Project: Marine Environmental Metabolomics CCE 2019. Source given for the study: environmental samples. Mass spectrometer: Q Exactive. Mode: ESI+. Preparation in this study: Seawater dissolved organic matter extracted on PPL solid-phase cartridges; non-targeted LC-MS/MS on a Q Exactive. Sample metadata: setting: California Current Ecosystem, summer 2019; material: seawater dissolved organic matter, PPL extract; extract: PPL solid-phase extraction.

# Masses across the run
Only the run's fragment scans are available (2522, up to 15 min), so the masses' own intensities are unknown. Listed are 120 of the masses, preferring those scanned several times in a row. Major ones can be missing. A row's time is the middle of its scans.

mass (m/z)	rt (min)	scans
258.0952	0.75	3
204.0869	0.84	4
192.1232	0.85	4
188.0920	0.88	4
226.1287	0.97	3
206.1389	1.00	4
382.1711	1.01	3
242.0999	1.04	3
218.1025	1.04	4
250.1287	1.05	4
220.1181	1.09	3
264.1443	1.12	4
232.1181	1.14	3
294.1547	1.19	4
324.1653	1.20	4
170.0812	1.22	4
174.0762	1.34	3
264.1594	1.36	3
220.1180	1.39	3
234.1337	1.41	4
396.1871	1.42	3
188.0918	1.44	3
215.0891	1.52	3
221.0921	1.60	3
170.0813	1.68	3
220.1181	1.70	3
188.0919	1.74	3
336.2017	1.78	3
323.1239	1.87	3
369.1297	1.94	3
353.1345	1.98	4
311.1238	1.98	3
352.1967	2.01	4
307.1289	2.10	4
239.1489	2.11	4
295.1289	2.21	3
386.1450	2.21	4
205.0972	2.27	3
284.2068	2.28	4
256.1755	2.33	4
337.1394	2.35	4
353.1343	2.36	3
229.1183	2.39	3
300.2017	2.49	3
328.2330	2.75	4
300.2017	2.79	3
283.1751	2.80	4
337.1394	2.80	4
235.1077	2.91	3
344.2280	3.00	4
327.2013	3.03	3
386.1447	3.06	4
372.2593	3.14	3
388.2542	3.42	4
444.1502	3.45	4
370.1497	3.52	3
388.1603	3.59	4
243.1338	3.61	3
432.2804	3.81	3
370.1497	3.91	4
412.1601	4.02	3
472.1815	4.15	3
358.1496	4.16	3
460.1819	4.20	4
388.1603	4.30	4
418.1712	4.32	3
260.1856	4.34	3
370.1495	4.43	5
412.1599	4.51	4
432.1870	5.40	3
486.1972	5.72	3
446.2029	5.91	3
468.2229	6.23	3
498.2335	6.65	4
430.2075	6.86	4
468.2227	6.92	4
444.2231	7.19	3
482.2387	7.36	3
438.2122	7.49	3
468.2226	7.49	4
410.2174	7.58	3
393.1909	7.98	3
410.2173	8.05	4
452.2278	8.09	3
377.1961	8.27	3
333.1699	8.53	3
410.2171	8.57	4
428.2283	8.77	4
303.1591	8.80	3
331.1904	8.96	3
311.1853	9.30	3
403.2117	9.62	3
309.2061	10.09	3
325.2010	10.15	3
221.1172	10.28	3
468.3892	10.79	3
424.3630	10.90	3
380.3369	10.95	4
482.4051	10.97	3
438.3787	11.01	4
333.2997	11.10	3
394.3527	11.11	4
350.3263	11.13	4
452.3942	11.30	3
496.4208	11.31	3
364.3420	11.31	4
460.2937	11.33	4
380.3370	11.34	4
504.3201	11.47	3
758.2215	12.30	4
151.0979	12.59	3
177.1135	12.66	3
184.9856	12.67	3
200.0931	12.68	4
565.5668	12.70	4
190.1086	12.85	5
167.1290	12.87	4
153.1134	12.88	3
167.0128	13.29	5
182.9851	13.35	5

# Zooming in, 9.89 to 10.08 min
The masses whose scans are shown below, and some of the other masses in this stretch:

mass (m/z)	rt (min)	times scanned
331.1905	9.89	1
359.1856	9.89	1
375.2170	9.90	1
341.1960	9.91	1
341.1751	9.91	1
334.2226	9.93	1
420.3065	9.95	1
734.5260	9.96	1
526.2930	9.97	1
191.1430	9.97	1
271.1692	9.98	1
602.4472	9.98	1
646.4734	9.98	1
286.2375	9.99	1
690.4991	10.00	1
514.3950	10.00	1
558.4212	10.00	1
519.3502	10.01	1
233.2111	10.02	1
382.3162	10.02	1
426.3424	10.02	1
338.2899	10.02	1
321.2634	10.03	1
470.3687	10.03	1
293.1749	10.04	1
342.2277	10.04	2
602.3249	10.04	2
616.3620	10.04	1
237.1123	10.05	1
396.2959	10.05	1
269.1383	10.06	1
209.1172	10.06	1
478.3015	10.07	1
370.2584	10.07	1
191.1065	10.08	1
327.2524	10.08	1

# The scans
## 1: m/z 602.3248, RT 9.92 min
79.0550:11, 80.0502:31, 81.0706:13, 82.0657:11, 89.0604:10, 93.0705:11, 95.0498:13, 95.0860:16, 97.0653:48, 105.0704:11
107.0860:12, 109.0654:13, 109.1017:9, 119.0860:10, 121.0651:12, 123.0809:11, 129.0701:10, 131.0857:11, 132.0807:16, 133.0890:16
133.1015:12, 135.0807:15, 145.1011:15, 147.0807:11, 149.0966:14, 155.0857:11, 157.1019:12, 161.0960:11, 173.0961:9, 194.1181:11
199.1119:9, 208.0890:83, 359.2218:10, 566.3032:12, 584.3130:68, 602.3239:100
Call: By mass alone: 157.1019 C12H13+, 155.0857 C12H11+, 149.0966 C10H13O+, 135.0807 C9H11O+, 133.1015 C10H13+, 132.0807 C9H10N+, 131.0857 C10H11+, 129.0701 C10H9+, 123.0809 C8H11O+, 121.0651 C8H9O+, 119.0860 C9H11+, 109.1017 C8H13+, 109.0654 C7H9O+, 107.0860 C8H11+, 105.0704 C8H9+, 97.0653 C6H9O+, 95.0860 C7H11+, 95.0498 C6H7O+, 93.0705 C7H9+, 89.0604 C4H9O2+, 82.0657 C5H8N+, 81.0706 C6H9+, 80.0502 C5H6N+, 79.0550 C6H7+. No formula scored well. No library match.

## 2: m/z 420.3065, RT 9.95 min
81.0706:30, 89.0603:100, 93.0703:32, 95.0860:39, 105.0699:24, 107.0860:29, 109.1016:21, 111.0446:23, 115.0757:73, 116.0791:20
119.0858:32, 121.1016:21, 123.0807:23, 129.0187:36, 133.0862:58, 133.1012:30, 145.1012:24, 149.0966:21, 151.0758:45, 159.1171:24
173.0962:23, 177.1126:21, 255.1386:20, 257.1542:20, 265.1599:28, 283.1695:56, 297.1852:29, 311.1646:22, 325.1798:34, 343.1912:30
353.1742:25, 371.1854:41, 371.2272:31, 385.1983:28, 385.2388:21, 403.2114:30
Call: By mass alone: 173.0962 C12H13O+, 159.1171 C12H15+, 151.0758 C9H11O2+, 149.0966 C10H13O+, 145.1012 C11H13+, 133.1012 C10H13+, 133.0862 C6H13O3+, 129.0187 C5H5O4+, 123.0807 C8H11O+, 121.1016 C9H13+, 119.0858 C9H11+, 115.0757 C6H11O2+, 111.0446 C6H7O2+, 109.1016 C8H13+, 107.0860 C8H11+, 105.0699 C8H9+, 95.0860 C7H11+, 93.0703 C7H9+, 89.0603 C4H9O2+, 81.0706 C6H9+. Commonly read as 133.0862 (polyethylene glycol unit), 89.0603 (polyethylene glycol unit), though other structures fit. Formula candidates: C20H42N3O6+ 0.12. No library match.

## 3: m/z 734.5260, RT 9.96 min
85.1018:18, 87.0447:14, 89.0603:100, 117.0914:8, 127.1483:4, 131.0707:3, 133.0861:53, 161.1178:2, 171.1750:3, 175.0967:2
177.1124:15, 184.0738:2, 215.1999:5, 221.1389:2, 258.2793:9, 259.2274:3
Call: Likely formula C35H72O14 ([M+NH4]+, ion C35H76NO14+). Class: Organooxygen compounds.
Structure candidates for C35H72O14 [M+NH4]+, most likely first:
- CCCCCCCCCOCCOCCOCCOCCOCCOCCOCCOCCOCCOCCOCCOCCOCCO: 0.48
- not listed: 0.52
Fragment ions:
- 258.2793 C16H36NO+
- 177.1124 C8H17O4+
- 133.0861 C6H13O3+
- 117.0914 C6H13O2+
- 89.0603 C4H9O2+
- 87.0447 C4H7O2+
- 85.1018 C6H13+

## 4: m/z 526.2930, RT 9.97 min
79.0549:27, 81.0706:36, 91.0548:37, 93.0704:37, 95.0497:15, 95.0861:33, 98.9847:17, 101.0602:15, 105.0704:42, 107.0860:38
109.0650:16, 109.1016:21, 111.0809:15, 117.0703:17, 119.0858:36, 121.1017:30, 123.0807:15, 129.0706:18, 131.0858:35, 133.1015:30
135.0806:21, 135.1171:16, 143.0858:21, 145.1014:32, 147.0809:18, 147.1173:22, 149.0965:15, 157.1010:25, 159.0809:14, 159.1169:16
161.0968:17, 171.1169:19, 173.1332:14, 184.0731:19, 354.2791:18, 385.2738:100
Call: Ion formula C27H45NO7P+; adduct and structure open.
Fragment ions:
- 385.2738 C25H37O3+
- 354.2791 C24H36NO+
- 184.0731 C5H15NO4P+
- 173.1332 C13H17+
- 171.1169 C13H15+
- 161.0968 C11H13O+
- 159.1169 C12H15+
- 159.0809 C11H11O+
- 157.1010 C12H13+
- 149.0965 C10H13O+
- 147.1173 C11H15+
- 147.0809 C10H11O+
- 145.1014 C11H13+
- 143.0858 C11H11+
- 135.1171 C10H15+
- 135.0806 C9H11O+
- 133.1015 C10H13+
- 131.0858 C10H11+
- 129.0706 C10H9+
- 123.0807 C8H11O+
- 121.1017 C9H13+
- 119.0858 C9H11+
- 117.0703 C9H9+
- 111.0809 C7H11O+
- 109.1016 C8H13+
- 109.0650 C7H9O+
- 107.0860 C8H11+
- 105.0704 C8H9+
- 101.0602 C5H9O2+
- 98.9847 H4O4P+
- 95.0861 C7H11+
- 95.0497 C6H7O+
- 93.0704 C7H9+
- 91.0548 C7H7+
- 81.0706 C6H9+
- 79.0549 C6H7+

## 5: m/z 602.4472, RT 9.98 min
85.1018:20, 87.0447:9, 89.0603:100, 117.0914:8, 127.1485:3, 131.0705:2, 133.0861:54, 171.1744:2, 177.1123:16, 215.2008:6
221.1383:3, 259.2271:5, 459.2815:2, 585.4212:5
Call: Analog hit: Polidocanol | CCCCCCCCCCCCOCCOCCOCCOCCOCCOCCOCCOCCOCCO | [M+NH4]+ | delta +1.9793 | +O -CH2. Formula C29H60O11, [M+NH4]+. The formula is firmer than the structure.
Fragment ions:
- 585.4212 C29H61O11+ (loss of NH3)
- 259.2271 C15H31O3+
- 221.1383 C10H21O5+
- 215.2008 C13H27O2+
- 177.1123 C8H17O4+
- 171.1744 C11H23O+
- 133.0861 C6H13O3+
- 131.0705 C6H11O3+
- 127.1485 C9H19+
- 117.0914 C6H13O2+
- 89.0603 C4H9O2+
- 87.0447 C4H7O2+
- 85.1018 C6H13+

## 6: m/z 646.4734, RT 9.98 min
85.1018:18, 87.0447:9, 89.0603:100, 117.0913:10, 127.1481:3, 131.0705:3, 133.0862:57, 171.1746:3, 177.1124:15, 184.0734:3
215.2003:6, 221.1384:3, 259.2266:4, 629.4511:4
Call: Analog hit: Polidocanol | CCCCCCCCCCCCOCCOCCOCCOCCOCCOCCOCCOCCOCCO | [M+NH4]+ | delta +46.0055 | +CH2O2. Ion C31H68NO12+, neutral C31H64O12. The scaffold is a hypothesis.
Fragment ions:
- 259.2266 C15H31O3+
- 221.1384 C10H21O5+
- 215.2003 C13H27O2+
- 177.1124 C8H17O4+
- 133.0862 C6H13O3+
- 131.0705 C6H11O3+
- 127.1481 C9H19+
- 117.0913 C6H13O2+
- 89.0603 C4H9O2+
- 87.0447 C4H7O2+
- 85.1018 C6H13+

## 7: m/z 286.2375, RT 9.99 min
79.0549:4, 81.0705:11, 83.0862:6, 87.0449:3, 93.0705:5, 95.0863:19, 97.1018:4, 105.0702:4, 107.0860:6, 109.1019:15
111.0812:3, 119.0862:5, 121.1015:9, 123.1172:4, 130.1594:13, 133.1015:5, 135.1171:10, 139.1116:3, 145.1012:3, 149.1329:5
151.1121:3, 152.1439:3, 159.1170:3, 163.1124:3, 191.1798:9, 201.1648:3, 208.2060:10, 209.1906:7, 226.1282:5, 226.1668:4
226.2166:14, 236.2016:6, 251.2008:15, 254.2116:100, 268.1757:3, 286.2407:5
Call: Ion formula C16H32NO3+; adduct and structure open.
Fragment ions:
- 286.2407 C16H32NO3+ precursor
- 254.2116 C15H28NO2+ (loss of CH4O)
- 251.2008 C16H27O2+ (loss of H2O + NH3)
- 236.2016 C15H26NO+
- 226.2166 C14H28NO+ (loss of C2H4O2)
- 209.1906 C14H25O+ (loss of C2H7NO2)
- 208.2060 C14H26N+ (loss of C2H6O3)
- 191.1798 C14H23+
- 149.1329 C11H17+
- 135.1171 C10H15+
- 133.1015 C10H13+
- 130.1594 C8H20N+
- 121.1015 C9H13+
- 119.0862 C9H11+
- 109.1019 C8H13+
- 107.0860 C8H11+
- 97.1018 C7H13+
- 95.0863 C7H11+
- 93.0705 C7H9+
- 83.0862 C6H11+
- 81.0705 C6H9+

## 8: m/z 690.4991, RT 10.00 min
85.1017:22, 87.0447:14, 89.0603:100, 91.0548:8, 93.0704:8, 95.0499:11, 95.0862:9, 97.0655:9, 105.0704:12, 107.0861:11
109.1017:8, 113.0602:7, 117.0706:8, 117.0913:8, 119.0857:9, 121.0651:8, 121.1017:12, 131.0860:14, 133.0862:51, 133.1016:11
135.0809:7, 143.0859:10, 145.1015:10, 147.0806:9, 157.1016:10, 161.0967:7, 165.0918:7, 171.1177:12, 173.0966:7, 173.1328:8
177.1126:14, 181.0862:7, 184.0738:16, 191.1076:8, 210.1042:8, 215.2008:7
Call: Likely formula C33H68O13 ([M+NH4]+, ion C33H72NO13+).
Structure candidates for C33H68O13 [M+NH4]+, most likely first:
- CCCCCCCCCOCCOCCOCCOCCOCCOCCOCCOCCOCCOCCOCCOCCO: 0.49
- not listed: 0.51
Fragment ions:
- 215.2008 C13H27O2+
- 191.1076 C12H15O2+
- 181.0862 C10H13O3+
- 177.1126 C8H17O4+
- 173.1328 C13H17+
- 173.0966 C12H13O+
- 171.1177 C13H15+
- 165.0918 C10H13O2+
- 161.0967 C11H13O+
- 157.1016 C12H13+
- 147.0806 C10H11O+
- 145.1015 C11H13+
- 143.0859 C11H11+
- 135.0809 C9H11O+
- 133.1016 C10H13+
- 133.0862 C6H13O3+
- 131.0860 C10H11+
- 121.1017 C9H13+
- 121.0651 C8H9O+
- 119.0857 C9H11+
- 117.0913 C6H13O2+
- 117.0706 C9H9+
- 113.0602 C6H9O2+
- 109.1017 C8H13+
- 107.0861 C8H11+
- 105.0704 C8H9+
- 97.0655 C6H9O+
- 95.0862 C7H11+
- 95.0499 C6H7O+
- 93.0704 C7H9+
- 91.0548 C7H7+
- 89.0603 C4H9O2+
- 87.0447 C4H7O2+
- 85.1017 C6H13+

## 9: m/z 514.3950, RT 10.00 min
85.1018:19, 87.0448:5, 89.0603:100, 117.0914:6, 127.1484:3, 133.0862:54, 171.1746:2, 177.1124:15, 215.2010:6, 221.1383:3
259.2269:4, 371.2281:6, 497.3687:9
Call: [M+NH4]+ of C25H52O9; best candidate, uncertain: CCCCCCCCCOCCOCCOCCOCCOCCOCCOCCOCCO. Class: Organooxygen compounds.
Structure candidates for C25H52O9 [M+NH4]+, most likely first:
- CCCCCCCCCOCCOCCOCCOCCOCCOCCOCCOCCO: 0.65
- not listed: 0.35
Fragment ions:
- 497.3687 C25H53O9+ (loss of NH3)
- 371.2281 C16H35O9+
- 215.2010 C13H27O2+
- 177.1124 C8H17O4+
- 133.0862 C6H13O3+
- 117.0914 C6H13O2+
- 89.0603 C4H9O2+
- 87.0448 C4H7O2+
- 85.1018 C6H13+

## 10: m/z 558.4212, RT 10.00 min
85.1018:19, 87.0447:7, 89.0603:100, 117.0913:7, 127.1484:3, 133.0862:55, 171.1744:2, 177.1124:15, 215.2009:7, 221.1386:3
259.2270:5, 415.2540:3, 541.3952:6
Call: [M+NH4]+ of C27H56O10; best candidate, uncertain: CCCCCCCCCOCCOCCOCCOCCOCCOCCOCCOCCOCCO.
Structure candidates for C27H56O10 [M+NH4]+, most likely first:
- CCCCCCCCCOCCOCCOCCOCCOCCOCCOCCOCCOCCO: 0.70
- not listed: 0.30
Fragment ions:
- 541.3952 C27H57O10+ (loss of NH3)
- 259.2270 C15H31O3+
- 215.2009 C13H27O2+
- 177.1124 C8H17O4+
- 133.0862 C6H13O3+
- 117.0913 C6H13O2+
- 89.0603 C4H9O2+
- 87.0447 C4H7O2+
- 85.1018 C6H13+

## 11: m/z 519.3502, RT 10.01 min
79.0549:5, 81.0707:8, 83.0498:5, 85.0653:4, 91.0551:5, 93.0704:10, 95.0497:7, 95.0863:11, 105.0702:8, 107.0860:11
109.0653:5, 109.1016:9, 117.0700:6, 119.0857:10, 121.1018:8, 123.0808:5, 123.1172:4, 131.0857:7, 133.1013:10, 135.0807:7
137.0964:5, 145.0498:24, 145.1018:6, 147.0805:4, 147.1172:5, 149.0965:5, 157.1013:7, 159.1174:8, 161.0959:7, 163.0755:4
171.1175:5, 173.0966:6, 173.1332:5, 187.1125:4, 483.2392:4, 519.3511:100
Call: Comes out with scan 9, and the two masses fit one molecule, C25H52O9, as [M+NH4]+ there and [M+Na]+ here. [M+Na]+ of C25H52O9; best candidate, uncertain: CCCCCCCCCOCCOCCOCCOCCOCCOCCOCCOCCO. Class: Organooxygen compounds. Another ion of the same compound would help confirm this.
Fragment ions:
- 519.3511 C25H52NaO9+ precursor
- 187.1125 C13H15O+
- 173.1332 C13H17+
- 173.0966 C12H13O+
- 171.1175 C13H15+
- 163.0755 C10H11O2+
- 161.0959 C11H13O+
- 159.1174 C12H15+
- 157.1013 C12H13+
- 149.0965 C10H13O+
- 147.1172 C11H15+
- 147.0805 C10H11O+
- 145.1018 C11H13+
- 145.0498 C6H9O4+
- 137.0964 C9H13O+
- 135.0807 C9H11O+
- 133.1013 C10H13+
- 131.0857 C10H11+
- 123.1172 C9H15+
- 123.0808 C8H11O+
- 121.1018 C9H13+
- 119.0857 C9H11+
- 117.0700 C9H9+
- 109.1016 C8H13+
- 109.0653 C7H9O+
- 107.0860 C8H11+
- 105.0702 C8H9+
- 95.0863 C7H11+
- 95.0497 C6H7O+
- 93.0704 C7H9+
- 91.0551 C7H7+
- 85.0653 C5H9O+
- 83.0498 C5H7O+
- 81.0707 C6H9+
- 79.0549 C6H7+

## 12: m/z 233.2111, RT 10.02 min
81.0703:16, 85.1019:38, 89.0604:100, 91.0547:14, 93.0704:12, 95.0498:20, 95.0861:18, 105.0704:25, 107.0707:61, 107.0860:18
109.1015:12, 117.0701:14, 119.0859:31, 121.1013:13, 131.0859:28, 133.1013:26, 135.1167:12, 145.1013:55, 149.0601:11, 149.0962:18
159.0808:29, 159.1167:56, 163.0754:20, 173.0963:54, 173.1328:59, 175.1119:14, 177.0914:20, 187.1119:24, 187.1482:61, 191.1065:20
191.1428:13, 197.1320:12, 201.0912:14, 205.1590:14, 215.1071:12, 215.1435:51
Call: [M+H]+ of C13H28O3; a weak lead is 2-(2-nonoxyethoxy)ethanol, CCCCCCCCCOCCOCCO or something close to it.

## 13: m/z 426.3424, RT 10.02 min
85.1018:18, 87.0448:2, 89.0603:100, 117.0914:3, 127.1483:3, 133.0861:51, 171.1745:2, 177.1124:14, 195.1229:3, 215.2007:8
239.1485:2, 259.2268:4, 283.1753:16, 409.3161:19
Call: [M+NH4]+ of C21H44O7; best candidate, uncertain: CCCCCCCCCOCCOCCOCCOCCOCCOCCO.
Structure candidates for C21H44O7 [M+NH4]+, most likely first:
- CCCCCCCCCOCCOCCOCCOCCOCCOCCO: 0.66
- not listed: 0.34
Fragment ions:
- 409.3161 C21H45O7+ (loss of NH3)
- 283.1753 C12H27O7+
- 215.2007 C13H27O2+
- 177.1124 C8H17O4+
- 133.0861 C6H13O3+
- 89.0603 C4H9O2+
- 85.1018 C6H13+

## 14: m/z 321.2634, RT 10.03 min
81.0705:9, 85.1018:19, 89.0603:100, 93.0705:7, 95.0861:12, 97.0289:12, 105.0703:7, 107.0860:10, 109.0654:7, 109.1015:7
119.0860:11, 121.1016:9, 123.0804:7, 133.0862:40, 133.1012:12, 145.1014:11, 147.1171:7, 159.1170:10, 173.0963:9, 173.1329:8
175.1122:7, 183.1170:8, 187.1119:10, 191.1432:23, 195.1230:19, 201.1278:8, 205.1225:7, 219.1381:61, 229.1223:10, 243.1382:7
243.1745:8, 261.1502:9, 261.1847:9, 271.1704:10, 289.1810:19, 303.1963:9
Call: Likely formula C17H36O5 ([M+H]+, ion C17H37O5+). Class: Organooxygen compounds. A better scan would help confirm this.
Structure candidates for C17H36O5 [M+H]+, most likely first:
- 2-[2-[2-(2-nonoxyethoxy)ethoxy]ethoxy]ethanol, CCCCCCCCCOCCOCCOCCOCCO: 0.24
- not listed: 0.76
Fragment ions:
- 195.1230 C8H19O5+
- 173.1329 C13H17+
- 159.1170 C12H15+
- 147.1171 C11H15+
- 145.1014 C11H13+
- 133.1012 C10H13+
- 123.0804 C8H11O+
- 121.1016 C9H13+
- 119.0860 C9H11+
- 109.1015 C8H13+
- 109.0654 C7H9O+
- 107.0860 C8H11+
- 105.0703 C8H9+
- 97.0289 C5H5O2+
- 95.0861 C7H11+
- 93.0705 C7H9+
- 85.1018 C6H13+
- 81.0705 C6H9+

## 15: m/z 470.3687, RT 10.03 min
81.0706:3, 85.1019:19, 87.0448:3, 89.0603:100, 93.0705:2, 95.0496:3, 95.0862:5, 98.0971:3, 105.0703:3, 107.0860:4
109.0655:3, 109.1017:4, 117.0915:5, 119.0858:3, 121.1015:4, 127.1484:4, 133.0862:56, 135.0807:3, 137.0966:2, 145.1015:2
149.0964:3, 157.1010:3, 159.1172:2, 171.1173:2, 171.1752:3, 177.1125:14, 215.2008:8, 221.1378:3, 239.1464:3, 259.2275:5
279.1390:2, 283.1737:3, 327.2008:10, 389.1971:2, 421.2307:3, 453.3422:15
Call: [M+NH4]+ of C23H48O8; best candidate, uncertain: CCCCCCCCCOCCOCCOCCOCCOCCOCCOCCO. Class: Organooxygen compounds.
Structure candidates for C23H48O8 [M+NH4]+, most likely first:
- CCCCCCCCCOCCOCCOCCOCCOCCOCCOCCO: 0.60
- not listed: 0.40
Fragment ions:
- 453.3422 C23H49O8+ (loss of NH3)
- 215.2008 C13H27O2+
- 177.1125 C8H17O4+
- 133.0862 C6H13O3+
- 117.0915 C6H13O2+
- 95.0862 C7H11+
- 89.0603 C4H9O2+
- 85.1019 C6H13+

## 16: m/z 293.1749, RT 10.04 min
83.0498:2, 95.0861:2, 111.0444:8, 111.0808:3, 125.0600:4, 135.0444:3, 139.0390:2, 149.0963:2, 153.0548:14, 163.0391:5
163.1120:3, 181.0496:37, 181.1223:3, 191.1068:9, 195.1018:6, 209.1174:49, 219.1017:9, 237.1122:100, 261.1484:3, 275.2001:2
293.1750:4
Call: Likely formula C17H24O4 ([M+H]+, ion C17H25O4+).
Fragment ions:
- 293.1750 C17H25O4+ precursor
- 237.1122 C13H17O4+ (loss of C4H8)
- 219.1017 C13H15O3+ (loss of C4H10O)
- 209.1174 C12H17O3+ (loss of C5H8O)
- 195.1018 C11H15O3+ (loss of C6H10O)
- 191.1068 C12H15O2+
- 181.0496 C9H9O4+
- 163.0391 C9H7O3+
- 153.0548 C8H9O3+
- 111.0444 C6H7O2+

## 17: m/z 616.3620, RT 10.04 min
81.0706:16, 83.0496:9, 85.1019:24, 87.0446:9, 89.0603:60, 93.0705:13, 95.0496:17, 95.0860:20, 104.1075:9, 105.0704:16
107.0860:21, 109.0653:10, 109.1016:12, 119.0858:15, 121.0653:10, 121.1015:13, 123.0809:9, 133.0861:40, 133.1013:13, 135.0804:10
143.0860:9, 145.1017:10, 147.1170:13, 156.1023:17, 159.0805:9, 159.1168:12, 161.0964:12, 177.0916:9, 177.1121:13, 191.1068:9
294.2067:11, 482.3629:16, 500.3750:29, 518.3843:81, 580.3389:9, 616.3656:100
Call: Best ion formula, uncertain: C31H55NO9P+. Another ion of the same compound would help confirm this.
Fragment ions:
- 616.3656 C31H55NO9P+ precursor
- 518.3843 C31H52NO5+ (loss of H3PO4)
- 294.2067 C17H28NO3+
- 191.1068 C12H15O2+
- 177.0916 C11H13O2+
- 161.0964 C11H13O+
- 159.1168 C12H15+
- 159.0805 C11H11O+
- 156.1023 C8H14NO2+
- 147.1170 C11H15+
- 145.1017 C11H13+
- 143.0860 C11H11+
- 135.0804 C9H11O+
- 133.1013 C10H13+
- 123.0809 C8H11O+
- 121.1015 C9H13+
- 121.0653 C8H9O+
- 119.0858 C9H11+
- 109.1016 C8H13+
- 109.0653 C7H9O+
- 107.0860 C8H11+
- 105.0704 C8H9+
- 104.1075 C5H14NO+
- 95.0860 C7H11+
- 95.0496 C6H7O+
- 93.0705 C7H9+
- 87.0446 C4H7O2+
- 85.1019 C6H13+
- 83.0496 C5H7O+
- 81.0706 C6H9+

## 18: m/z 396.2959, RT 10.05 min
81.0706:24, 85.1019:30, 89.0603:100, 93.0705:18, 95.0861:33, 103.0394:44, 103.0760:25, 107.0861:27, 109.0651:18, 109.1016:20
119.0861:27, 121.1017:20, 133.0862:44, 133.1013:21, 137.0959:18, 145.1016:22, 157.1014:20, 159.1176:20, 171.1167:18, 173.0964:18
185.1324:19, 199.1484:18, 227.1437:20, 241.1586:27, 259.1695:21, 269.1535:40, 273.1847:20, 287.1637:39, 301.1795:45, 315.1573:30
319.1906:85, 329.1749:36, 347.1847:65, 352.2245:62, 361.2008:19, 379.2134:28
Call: Likely formula C19H38O7 ([M+NH4]+, ion C19H42NO7+). A better scan would help confirm this.
Fragment ions:
- 199.1484 C15H19+
- 185.1324 C14H17+
- 173.0964 C12H13O+
- 171.1167 C13H15+
- 159.1176 C12H15+
- 157.1014 C12H13+
- 145.1016 C11H13+
- 137.0959 C9H13O+
- 133.1013 C10H13+
- 133.0862 C6H13O3+
- 121.1017 C9H13+
- 119.0861 C9H11+
- 109.1016 C8H13+
- 109.0651 C7H9O+
- 107.0861 C8H11+
- 103.0760 C5H11O2+
- 103.0394 C4H7O3+
- 95.0861 C7H11+
- 93.0705 C7H9+
- 89.0603 C4H9O2+
- 85.1019 C6H13+
- 81.0706 C6H9+

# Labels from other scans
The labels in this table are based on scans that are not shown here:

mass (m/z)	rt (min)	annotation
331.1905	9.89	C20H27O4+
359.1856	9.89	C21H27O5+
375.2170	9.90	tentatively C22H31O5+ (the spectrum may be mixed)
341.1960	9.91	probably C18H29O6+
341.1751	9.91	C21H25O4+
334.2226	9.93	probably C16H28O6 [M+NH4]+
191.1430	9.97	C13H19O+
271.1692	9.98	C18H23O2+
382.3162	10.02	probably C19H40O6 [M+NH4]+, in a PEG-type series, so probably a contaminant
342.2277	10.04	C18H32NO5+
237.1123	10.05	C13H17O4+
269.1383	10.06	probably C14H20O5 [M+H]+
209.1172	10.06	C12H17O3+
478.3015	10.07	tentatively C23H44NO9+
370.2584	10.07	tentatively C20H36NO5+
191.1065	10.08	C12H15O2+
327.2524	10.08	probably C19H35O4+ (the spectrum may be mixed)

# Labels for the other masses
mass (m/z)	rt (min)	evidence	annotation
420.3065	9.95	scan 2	unlabelled
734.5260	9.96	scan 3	probably C35H72O14 [M+NH4]+, in a PEG-type series, so probably a contaminant
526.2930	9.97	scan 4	C27H45NO7P+
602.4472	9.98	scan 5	probably C29H60O11 [M+NH4]+, in a PEG-type series, so probably a contaminant
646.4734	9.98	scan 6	probably C31H64O12 [M+NH4]+, in a PEG-type series, so probably a contaminant
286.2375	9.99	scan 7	C16H32NO3+
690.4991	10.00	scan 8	probably C33H68O13 [M+NH4]+, in a PEG-type series, so probably a contaminant
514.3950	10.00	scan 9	tentatively CCCCCCCCCOCCOCCOCCOCCOCCOCCOCCOCCO, C25H52O9 [M+NH4]+, usually a lab contaminant
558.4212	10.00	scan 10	tentatively CCCCCCCCCOCCOCCOCCOCCOCCOCCOCCOCCOCCO, C27H56O10 [M+NH4]+, usually a lab contaminant
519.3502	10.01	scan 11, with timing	probably [M+Na]+ of the molecule that gives 514.3950 (tentatively CCCCCCCCCOCCOCCOCCOCCOCCOCCOCCOCCO), usually a lab contaminant
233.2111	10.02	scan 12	tentatively 2-(2-nonoxyethoxy)ethanol or an isomer, C13H28O3 [M+H]+, usually a lab contaminant
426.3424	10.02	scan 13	tentatively CCCCCCCCCOCCOCCOCCOCCOCCOCCO, C21H44O7 [M+NH4]+, usually a lab contaminant
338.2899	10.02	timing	probably [M+NH4]+ of the molecule that gives 321.2634 (C17H36O5)
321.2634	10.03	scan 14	probably C17H36O5 [M+H]+
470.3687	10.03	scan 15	tentatively CCCCCCCCCOCCOCCOCCOCCOCCOCCOCCO, C23H48O8 [M+NH4]+, usually a lab contaminant
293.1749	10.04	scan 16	probably C17H24O4 [M+H]+
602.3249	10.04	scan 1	unlabelled
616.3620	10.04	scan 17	tentatively C31H55NO9P+
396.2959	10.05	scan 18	probably C19H38O7 [M+NH4]+

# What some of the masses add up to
- At 10.00 min, 2 masses probably come from one molecule, tentatively CCCCCCCCCOCCOCCOCCOCCOCCOCCOCCOCCO (C25H52O9), usually a lab contaminant: 514.3950 [M+NH4]+ and 519.3502 [M+Na]+.
- At 10.03 min, 2 masses probably come from one molecule, C17H36O5: 321.2634 [M+H]+ and 338.2899 [M+NH4]+.